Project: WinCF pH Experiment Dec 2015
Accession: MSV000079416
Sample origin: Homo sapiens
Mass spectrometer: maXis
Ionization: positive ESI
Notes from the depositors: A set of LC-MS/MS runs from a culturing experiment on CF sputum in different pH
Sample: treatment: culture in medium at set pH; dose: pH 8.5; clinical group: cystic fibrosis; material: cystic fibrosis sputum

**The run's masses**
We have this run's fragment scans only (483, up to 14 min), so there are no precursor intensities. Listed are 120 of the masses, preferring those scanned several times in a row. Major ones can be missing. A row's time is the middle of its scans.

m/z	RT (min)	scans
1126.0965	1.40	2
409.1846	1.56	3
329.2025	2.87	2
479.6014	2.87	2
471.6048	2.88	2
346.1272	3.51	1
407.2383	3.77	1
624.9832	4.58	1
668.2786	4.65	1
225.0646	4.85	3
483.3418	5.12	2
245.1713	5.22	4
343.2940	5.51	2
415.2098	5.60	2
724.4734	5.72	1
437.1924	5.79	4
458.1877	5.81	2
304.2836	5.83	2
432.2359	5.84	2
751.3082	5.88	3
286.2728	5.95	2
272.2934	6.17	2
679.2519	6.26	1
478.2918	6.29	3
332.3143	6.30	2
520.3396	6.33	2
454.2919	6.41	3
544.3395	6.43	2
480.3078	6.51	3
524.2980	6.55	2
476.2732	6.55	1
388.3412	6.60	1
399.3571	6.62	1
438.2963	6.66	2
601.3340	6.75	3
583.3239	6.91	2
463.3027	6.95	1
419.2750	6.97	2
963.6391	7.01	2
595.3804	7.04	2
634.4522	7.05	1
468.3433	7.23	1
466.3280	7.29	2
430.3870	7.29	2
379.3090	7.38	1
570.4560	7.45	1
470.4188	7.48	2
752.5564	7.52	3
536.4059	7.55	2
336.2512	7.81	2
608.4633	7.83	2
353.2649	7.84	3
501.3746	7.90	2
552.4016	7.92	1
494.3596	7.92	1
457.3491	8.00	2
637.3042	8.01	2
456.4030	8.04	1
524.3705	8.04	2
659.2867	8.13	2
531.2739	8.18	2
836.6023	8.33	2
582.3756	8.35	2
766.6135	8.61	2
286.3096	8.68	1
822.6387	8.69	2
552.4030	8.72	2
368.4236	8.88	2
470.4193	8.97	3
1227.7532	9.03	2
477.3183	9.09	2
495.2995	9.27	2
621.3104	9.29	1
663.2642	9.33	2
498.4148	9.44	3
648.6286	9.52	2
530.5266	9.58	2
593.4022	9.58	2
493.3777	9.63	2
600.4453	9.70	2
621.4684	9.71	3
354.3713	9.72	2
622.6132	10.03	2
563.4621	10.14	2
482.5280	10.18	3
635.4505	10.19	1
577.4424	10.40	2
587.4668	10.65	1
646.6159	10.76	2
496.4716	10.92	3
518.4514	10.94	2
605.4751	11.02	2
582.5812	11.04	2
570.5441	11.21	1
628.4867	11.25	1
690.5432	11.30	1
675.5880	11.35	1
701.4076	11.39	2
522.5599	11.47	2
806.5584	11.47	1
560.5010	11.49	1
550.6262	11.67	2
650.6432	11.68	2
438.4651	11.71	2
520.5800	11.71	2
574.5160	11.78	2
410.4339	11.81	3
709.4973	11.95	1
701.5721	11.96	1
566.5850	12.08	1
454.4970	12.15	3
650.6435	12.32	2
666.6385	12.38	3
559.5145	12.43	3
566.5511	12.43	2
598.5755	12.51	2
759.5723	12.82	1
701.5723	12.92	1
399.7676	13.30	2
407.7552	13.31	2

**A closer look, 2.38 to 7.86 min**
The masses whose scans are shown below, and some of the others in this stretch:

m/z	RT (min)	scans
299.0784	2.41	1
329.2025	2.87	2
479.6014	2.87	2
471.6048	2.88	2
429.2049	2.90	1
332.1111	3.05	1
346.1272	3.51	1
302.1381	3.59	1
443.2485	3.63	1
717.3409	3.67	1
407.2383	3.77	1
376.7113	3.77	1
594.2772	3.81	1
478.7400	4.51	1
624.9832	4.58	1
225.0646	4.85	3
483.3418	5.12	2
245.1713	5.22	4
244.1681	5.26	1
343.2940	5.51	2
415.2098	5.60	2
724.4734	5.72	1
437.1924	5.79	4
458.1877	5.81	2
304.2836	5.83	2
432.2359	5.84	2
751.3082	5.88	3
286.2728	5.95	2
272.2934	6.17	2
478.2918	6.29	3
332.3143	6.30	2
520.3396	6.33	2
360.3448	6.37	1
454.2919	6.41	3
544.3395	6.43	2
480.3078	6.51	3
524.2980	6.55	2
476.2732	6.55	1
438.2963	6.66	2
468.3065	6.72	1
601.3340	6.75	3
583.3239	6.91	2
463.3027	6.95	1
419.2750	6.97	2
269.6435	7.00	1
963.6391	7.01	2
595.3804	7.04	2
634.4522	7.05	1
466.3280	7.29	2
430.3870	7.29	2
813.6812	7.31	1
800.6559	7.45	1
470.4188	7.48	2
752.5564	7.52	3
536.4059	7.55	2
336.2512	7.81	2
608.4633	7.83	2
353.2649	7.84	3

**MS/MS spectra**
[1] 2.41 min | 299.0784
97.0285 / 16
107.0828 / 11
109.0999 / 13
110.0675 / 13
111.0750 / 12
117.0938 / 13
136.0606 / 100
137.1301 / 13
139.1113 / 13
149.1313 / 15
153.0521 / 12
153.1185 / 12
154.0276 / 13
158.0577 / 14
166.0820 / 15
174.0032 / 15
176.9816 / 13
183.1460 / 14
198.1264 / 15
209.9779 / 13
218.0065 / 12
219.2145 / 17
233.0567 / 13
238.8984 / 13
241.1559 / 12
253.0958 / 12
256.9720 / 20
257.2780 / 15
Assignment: Fragments with one fitting formula: 97.0285 C5H5O2+. No formula scored well. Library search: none.

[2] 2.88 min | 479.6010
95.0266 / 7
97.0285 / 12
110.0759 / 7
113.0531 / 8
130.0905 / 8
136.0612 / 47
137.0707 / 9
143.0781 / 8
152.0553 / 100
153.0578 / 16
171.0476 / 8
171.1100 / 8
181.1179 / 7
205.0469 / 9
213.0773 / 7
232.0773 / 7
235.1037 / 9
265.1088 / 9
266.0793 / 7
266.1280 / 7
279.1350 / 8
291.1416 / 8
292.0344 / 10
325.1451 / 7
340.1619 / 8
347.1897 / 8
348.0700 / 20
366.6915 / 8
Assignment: Fragments with one fitting formula: 97.0285 C5H5O2+. No formula scored well. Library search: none.

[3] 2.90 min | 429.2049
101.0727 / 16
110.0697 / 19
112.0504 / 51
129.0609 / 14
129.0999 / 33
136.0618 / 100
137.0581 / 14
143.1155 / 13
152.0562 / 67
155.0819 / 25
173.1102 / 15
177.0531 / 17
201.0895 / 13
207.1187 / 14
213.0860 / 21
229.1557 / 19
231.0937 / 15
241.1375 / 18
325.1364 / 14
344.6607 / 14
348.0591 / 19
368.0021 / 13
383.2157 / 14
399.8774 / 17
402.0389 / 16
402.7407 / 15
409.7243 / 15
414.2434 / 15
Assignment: No formula scored well. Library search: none.

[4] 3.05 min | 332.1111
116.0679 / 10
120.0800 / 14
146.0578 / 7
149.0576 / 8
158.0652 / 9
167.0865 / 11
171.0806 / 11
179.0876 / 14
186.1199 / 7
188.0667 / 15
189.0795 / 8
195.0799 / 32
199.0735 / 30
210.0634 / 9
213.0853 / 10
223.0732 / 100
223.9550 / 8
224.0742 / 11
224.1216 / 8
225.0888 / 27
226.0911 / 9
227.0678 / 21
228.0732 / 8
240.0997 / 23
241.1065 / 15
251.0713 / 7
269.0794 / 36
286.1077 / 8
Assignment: Assigned ions: 269.0794 C16H13O4+, 223.0732 C15H11O2+. Ion C17H18NO6+, likely [M+H]+ of C17H17NO6; structure open.

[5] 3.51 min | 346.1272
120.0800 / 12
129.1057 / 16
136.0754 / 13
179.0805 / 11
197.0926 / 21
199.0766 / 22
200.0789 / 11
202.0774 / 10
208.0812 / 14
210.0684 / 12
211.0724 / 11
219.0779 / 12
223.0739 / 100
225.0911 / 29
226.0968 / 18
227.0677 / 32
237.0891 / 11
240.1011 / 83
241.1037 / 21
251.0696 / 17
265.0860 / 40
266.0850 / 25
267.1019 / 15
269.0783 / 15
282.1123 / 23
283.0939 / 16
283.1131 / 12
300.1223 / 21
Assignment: Fragment formulas: 265.0860 C17H13O3+, 240.1011 C15H14NO2+, 223.0739 C15H11O2+. Ion C18H20NO6+, likely [M+H]+ of C18H19NO6; structure open.
Ranked candidates for C18H19NO6 [M+H]+:
- NC(Cc1ccc(O)c(-c2cc(CCC(=O)O)ccc2O)c1)C(=O)O (in silico), p=0.13
- something else, p=0.87

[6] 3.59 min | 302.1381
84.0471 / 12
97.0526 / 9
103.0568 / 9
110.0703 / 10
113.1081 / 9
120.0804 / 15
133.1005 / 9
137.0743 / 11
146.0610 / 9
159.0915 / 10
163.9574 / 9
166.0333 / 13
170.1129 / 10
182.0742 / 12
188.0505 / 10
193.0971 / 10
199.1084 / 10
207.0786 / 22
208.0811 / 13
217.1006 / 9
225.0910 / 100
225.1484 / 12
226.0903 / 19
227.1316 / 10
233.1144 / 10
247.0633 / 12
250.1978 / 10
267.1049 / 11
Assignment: Assigned product ions: 225.0910 C15H13O2+, 207.0786 C15H11O+, 120.0804 C8H10N+. Tentative composition C17H20NO4+.

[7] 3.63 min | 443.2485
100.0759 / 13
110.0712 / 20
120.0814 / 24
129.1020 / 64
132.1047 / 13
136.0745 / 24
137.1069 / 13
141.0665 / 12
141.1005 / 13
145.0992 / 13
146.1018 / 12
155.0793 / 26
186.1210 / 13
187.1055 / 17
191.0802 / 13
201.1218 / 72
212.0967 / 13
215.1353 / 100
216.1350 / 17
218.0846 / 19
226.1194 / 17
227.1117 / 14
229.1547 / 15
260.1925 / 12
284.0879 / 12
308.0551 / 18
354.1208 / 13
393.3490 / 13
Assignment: Fragments with one fitting formula: 137.1069 C8H13N2+, 120.0814 C8H10N+, 100.0759 C5H10NO+. Commonly read as 120.0814 (phenylalanine immonium), though other structures fit. No formula scored well. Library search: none.

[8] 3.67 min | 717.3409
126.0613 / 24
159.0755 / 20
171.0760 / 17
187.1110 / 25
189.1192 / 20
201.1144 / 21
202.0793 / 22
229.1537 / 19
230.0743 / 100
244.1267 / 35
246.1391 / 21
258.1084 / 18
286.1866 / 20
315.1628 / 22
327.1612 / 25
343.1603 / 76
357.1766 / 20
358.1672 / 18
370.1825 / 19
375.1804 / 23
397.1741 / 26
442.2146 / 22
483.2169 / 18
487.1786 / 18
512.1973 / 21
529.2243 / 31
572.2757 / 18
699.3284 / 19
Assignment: Losses from the precursor: H2O to 699.3284. Fragments with one fitting formula: 159.0755 C6H11N2O3+. No formula scored well. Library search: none.

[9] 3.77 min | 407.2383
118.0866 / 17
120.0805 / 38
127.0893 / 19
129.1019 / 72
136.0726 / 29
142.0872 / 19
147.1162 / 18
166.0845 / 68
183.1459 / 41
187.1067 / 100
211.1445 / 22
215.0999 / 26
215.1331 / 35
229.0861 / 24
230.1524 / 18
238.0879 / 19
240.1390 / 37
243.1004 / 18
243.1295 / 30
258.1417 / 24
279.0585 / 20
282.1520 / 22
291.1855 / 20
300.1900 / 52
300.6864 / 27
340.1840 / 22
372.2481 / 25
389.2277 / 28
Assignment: Losses from the precursor: H2O to 389.2277. Fragments with one fitting formula: 147.1162 C11H15+, 120.0805 C8H10N+, 118.0866 C5H12NO2+. Commonly read as 120.0805 (phenylalanine immonium), though other structures fit. No formula scored well. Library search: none.

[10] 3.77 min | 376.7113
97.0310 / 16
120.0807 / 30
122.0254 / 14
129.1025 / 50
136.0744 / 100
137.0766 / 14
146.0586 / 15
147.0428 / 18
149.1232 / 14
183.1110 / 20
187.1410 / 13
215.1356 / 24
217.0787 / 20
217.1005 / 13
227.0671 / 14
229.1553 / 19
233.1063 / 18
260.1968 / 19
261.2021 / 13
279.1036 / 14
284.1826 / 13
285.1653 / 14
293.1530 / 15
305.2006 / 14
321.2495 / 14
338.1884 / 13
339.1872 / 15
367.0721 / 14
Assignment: Fragments with one fitting formula: 129.1025 C6H13N2O+, 120.0807 C8H10N+. Commonly read as 120.0807 (phenylalanine immonium), though other structures fit. No formula scored well. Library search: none.

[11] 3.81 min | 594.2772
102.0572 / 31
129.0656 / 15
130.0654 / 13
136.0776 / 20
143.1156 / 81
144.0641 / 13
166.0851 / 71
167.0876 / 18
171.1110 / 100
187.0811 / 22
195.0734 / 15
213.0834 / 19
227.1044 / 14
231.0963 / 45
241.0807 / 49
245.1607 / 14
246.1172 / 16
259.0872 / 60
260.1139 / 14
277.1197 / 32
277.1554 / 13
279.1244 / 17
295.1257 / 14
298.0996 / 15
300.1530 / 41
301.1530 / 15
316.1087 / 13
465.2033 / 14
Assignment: Fragments with one fitting formula: 130.0654 C9H8N+. No formula scored well. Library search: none.

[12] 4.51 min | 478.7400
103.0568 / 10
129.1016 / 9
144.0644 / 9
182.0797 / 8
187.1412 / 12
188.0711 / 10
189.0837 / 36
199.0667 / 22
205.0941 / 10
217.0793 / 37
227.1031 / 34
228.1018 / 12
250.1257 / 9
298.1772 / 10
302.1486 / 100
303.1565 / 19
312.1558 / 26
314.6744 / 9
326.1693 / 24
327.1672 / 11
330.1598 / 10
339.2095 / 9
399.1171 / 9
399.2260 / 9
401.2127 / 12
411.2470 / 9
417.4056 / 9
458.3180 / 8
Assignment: Fragments with one fitting formula: 144.0644 C6H10NO3+. No formula scored well. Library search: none.

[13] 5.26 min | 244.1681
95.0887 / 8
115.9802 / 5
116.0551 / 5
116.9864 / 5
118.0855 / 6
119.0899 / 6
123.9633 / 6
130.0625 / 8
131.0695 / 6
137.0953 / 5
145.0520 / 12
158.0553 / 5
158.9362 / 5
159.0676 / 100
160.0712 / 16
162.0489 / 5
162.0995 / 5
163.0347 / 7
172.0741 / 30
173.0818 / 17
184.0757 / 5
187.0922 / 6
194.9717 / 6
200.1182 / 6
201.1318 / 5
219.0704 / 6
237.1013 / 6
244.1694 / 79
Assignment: Peaks explained: 172.0741 C11H10NO+, 137.0953 C9H13O+. Ion C16H22NO+, likely [M+H]+ of C16H21NO; structure open. Likely class: Quinolines and derivatives.
Ranked candidates for C16H21NO [M+H]+:
- 2-(5-methylhexyl)-1H-quinolin-4-one, CC(C)CCCCc1cc(=O)c2ccccc2[nH]1, p=0.23
- HHQ, CCCCCCCc1cc(=O)c2ccccc2[nH]1, p=0.11
- something else, p=0.66

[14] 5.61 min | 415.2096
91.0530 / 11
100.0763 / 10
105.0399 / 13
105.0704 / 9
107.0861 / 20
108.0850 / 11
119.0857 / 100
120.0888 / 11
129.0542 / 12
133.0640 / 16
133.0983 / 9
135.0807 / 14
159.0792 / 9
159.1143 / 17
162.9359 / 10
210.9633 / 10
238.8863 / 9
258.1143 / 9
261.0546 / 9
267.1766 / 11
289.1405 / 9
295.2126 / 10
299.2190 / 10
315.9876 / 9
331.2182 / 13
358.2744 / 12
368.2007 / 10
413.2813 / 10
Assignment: Fragments: 135.0807 C9H11O+, 133.0640 C9H9O+, 119.0857 C9H11+, 107.0861 C8H11+. Composition C24H31O6+; not identified further.

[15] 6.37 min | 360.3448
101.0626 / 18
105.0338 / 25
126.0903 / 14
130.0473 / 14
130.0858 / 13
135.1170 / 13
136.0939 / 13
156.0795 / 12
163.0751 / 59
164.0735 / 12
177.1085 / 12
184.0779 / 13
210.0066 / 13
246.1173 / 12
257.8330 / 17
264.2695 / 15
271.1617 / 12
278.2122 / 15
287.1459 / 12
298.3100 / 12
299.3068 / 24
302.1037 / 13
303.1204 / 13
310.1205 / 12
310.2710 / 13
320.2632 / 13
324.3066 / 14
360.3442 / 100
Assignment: Tentative composition C21H46NO3+. Some main peaks are unassigned, so the spectrum may be mixed.

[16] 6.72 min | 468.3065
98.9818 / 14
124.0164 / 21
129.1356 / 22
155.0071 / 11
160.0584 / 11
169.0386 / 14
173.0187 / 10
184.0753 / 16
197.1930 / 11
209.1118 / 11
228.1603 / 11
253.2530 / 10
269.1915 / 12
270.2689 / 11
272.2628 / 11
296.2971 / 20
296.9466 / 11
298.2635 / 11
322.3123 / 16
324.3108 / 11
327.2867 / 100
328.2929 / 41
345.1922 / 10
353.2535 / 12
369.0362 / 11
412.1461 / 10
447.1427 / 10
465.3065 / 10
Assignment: Losses from the precursor: C2H8NO4P to 327.2867. Fragment formulas: 327.2867 C20H39O3+, 253.2530 C17H33O+, 184.0753 C12H10NO+, 124.0164 C2H7NO3P+. Tentative composition C22H47NO7P+.

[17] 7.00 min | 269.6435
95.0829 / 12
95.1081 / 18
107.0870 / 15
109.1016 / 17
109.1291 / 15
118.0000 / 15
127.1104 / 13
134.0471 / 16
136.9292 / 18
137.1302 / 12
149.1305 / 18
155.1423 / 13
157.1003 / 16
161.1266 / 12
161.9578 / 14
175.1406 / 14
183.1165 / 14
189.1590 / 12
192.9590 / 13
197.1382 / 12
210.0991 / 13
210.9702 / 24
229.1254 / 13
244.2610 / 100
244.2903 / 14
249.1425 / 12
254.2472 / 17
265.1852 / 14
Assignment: No formula scored well. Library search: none.

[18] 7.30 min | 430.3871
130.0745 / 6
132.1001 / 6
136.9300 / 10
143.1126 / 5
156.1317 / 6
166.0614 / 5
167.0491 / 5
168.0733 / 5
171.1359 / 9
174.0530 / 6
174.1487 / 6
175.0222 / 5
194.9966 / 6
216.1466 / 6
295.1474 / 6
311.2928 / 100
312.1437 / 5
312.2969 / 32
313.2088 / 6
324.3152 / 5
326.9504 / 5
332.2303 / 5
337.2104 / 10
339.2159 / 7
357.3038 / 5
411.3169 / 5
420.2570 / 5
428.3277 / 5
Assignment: Fragments: 311.2928 C20H39O2+, 174.1487 C9H20NO2+. Composition C25H52NO4+; not identified further.

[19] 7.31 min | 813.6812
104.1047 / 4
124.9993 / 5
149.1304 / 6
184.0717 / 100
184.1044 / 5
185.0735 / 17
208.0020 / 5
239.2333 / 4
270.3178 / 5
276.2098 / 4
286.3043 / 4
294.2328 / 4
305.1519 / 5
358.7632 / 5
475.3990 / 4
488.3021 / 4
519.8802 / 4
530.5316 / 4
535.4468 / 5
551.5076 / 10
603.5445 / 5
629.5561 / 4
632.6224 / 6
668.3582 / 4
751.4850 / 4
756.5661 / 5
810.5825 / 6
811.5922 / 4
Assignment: Lipid: SM 42:2;O2 (C47H93N2O6P, [M+H]+).

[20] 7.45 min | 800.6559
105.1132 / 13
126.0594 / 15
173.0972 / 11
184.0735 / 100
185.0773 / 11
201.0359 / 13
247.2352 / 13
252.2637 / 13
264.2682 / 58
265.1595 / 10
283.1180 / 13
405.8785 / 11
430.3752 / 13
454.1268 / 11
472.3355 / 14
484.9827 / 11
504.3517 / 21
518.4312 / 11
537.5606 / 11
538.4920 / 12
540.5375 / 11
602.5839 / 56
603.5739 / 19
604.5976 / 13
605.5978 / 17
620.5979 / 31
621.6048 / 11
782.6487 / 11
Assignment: Losses from the precursor: H2O to 782.6487, C6H12O6 to 620.5979. Fragments with one fitting formula: 105.1132 C3H13N4+. No formula scored well. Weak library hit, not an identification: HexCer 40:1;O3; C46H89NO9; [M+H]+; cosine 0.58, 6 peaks.

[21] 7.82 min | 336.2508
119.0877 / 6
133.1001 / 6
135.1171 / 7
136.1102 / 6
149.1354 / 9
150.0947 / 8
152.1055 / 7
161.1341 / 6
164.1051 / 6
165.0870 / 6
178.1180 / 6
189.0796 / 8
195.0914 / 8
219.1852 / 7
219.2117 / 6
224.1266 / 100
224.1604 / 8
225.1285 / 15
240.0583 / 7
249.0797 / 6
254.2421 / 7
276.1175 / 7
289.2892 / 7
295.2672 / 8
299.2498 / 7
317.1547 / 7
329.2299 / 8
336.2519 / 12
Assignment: Assigned product ions: 224.1266 C12H18NO3+, 152.1055 C9H14NO+, 135.1171 C10H15+, 133.1001 C10H13+. Composition C20H34NO3+; not identified further.

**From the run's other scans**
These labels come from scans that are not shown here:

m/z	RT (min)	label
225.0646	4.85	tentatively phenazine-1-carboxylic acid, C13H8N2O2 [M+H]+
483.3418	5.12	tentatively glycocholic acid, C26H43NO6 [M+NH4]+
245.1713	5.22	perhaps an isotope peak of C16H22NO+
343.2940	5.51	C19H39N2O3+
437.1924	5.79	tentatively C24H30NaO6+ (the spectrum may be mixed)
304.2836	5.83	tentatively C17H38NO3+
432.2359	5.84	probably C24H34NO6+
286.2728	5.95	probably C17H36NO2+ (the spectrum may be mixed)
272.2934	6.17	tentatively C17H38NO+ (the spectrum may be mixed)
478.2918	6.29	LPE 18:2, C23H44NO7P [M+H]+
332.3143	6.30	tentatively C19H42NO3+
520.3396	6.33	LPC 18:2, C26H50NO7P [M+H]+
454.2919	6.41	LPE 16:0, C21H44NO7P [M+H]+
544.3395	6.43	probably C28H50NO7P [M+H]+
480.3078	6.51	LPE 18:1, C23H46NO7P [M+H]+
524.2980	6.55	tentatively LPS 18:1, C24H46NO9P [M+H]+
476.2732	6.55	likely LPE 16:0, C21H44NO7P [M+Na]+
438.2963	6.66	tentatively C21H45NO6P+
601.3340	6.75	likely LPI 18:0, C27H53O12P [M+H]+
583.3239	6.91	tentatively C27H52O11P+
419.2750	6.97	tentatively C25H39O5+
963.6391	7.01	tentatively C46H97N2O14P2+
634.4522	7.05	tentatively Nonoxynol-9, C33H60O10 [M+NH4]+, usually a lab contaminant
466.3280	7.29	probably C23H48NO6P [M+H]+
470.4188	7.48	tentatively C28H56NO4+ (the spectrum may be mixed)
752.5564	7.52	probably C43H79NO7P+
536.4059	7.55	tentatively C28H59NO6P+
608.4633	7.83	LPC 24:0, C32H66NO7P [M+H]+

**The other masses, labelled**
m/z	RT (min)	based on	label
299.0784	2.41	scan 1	unlabelled
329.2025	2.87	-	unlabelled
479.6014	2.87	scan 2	unlabelled
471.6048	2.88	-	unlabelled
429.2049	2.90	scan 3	unlabelled
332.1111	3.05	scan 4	probably C17H17NO6 [M+H]+
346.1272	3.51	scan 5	probably C18H19NO6 [M+H]+
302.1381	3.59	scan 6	tentatively C17H20NO4+
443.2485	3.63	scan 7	unlabelled
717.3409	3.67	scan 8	unlabelled
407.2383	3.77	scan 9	unlabelled
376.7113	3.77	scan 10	unlabelled
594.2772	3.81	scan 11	unlabelled
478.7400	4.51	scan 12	unlabelled
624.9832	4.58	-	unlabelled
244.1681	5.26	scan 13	probably C16H21NO [M+H]+
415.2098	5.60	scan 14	C24H31O6+
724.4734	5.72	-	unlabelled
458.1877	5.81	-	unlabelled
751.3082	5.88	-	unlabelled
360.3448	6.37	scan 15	tentatively C21H46NO3+ (the spectrum may be mixed)
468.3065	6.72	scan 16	tentatively C22H47NO7P+
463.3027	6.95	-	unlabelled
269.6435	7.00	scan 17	unlabelled
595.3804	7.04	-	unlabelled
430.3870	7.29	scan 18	C25H52NO4+
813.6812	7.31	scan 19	SM 42:2;O2, C47H93N2O6P [M+H]+
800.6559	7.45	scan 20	unlabelled
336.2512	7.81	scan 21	C20H34NO3+
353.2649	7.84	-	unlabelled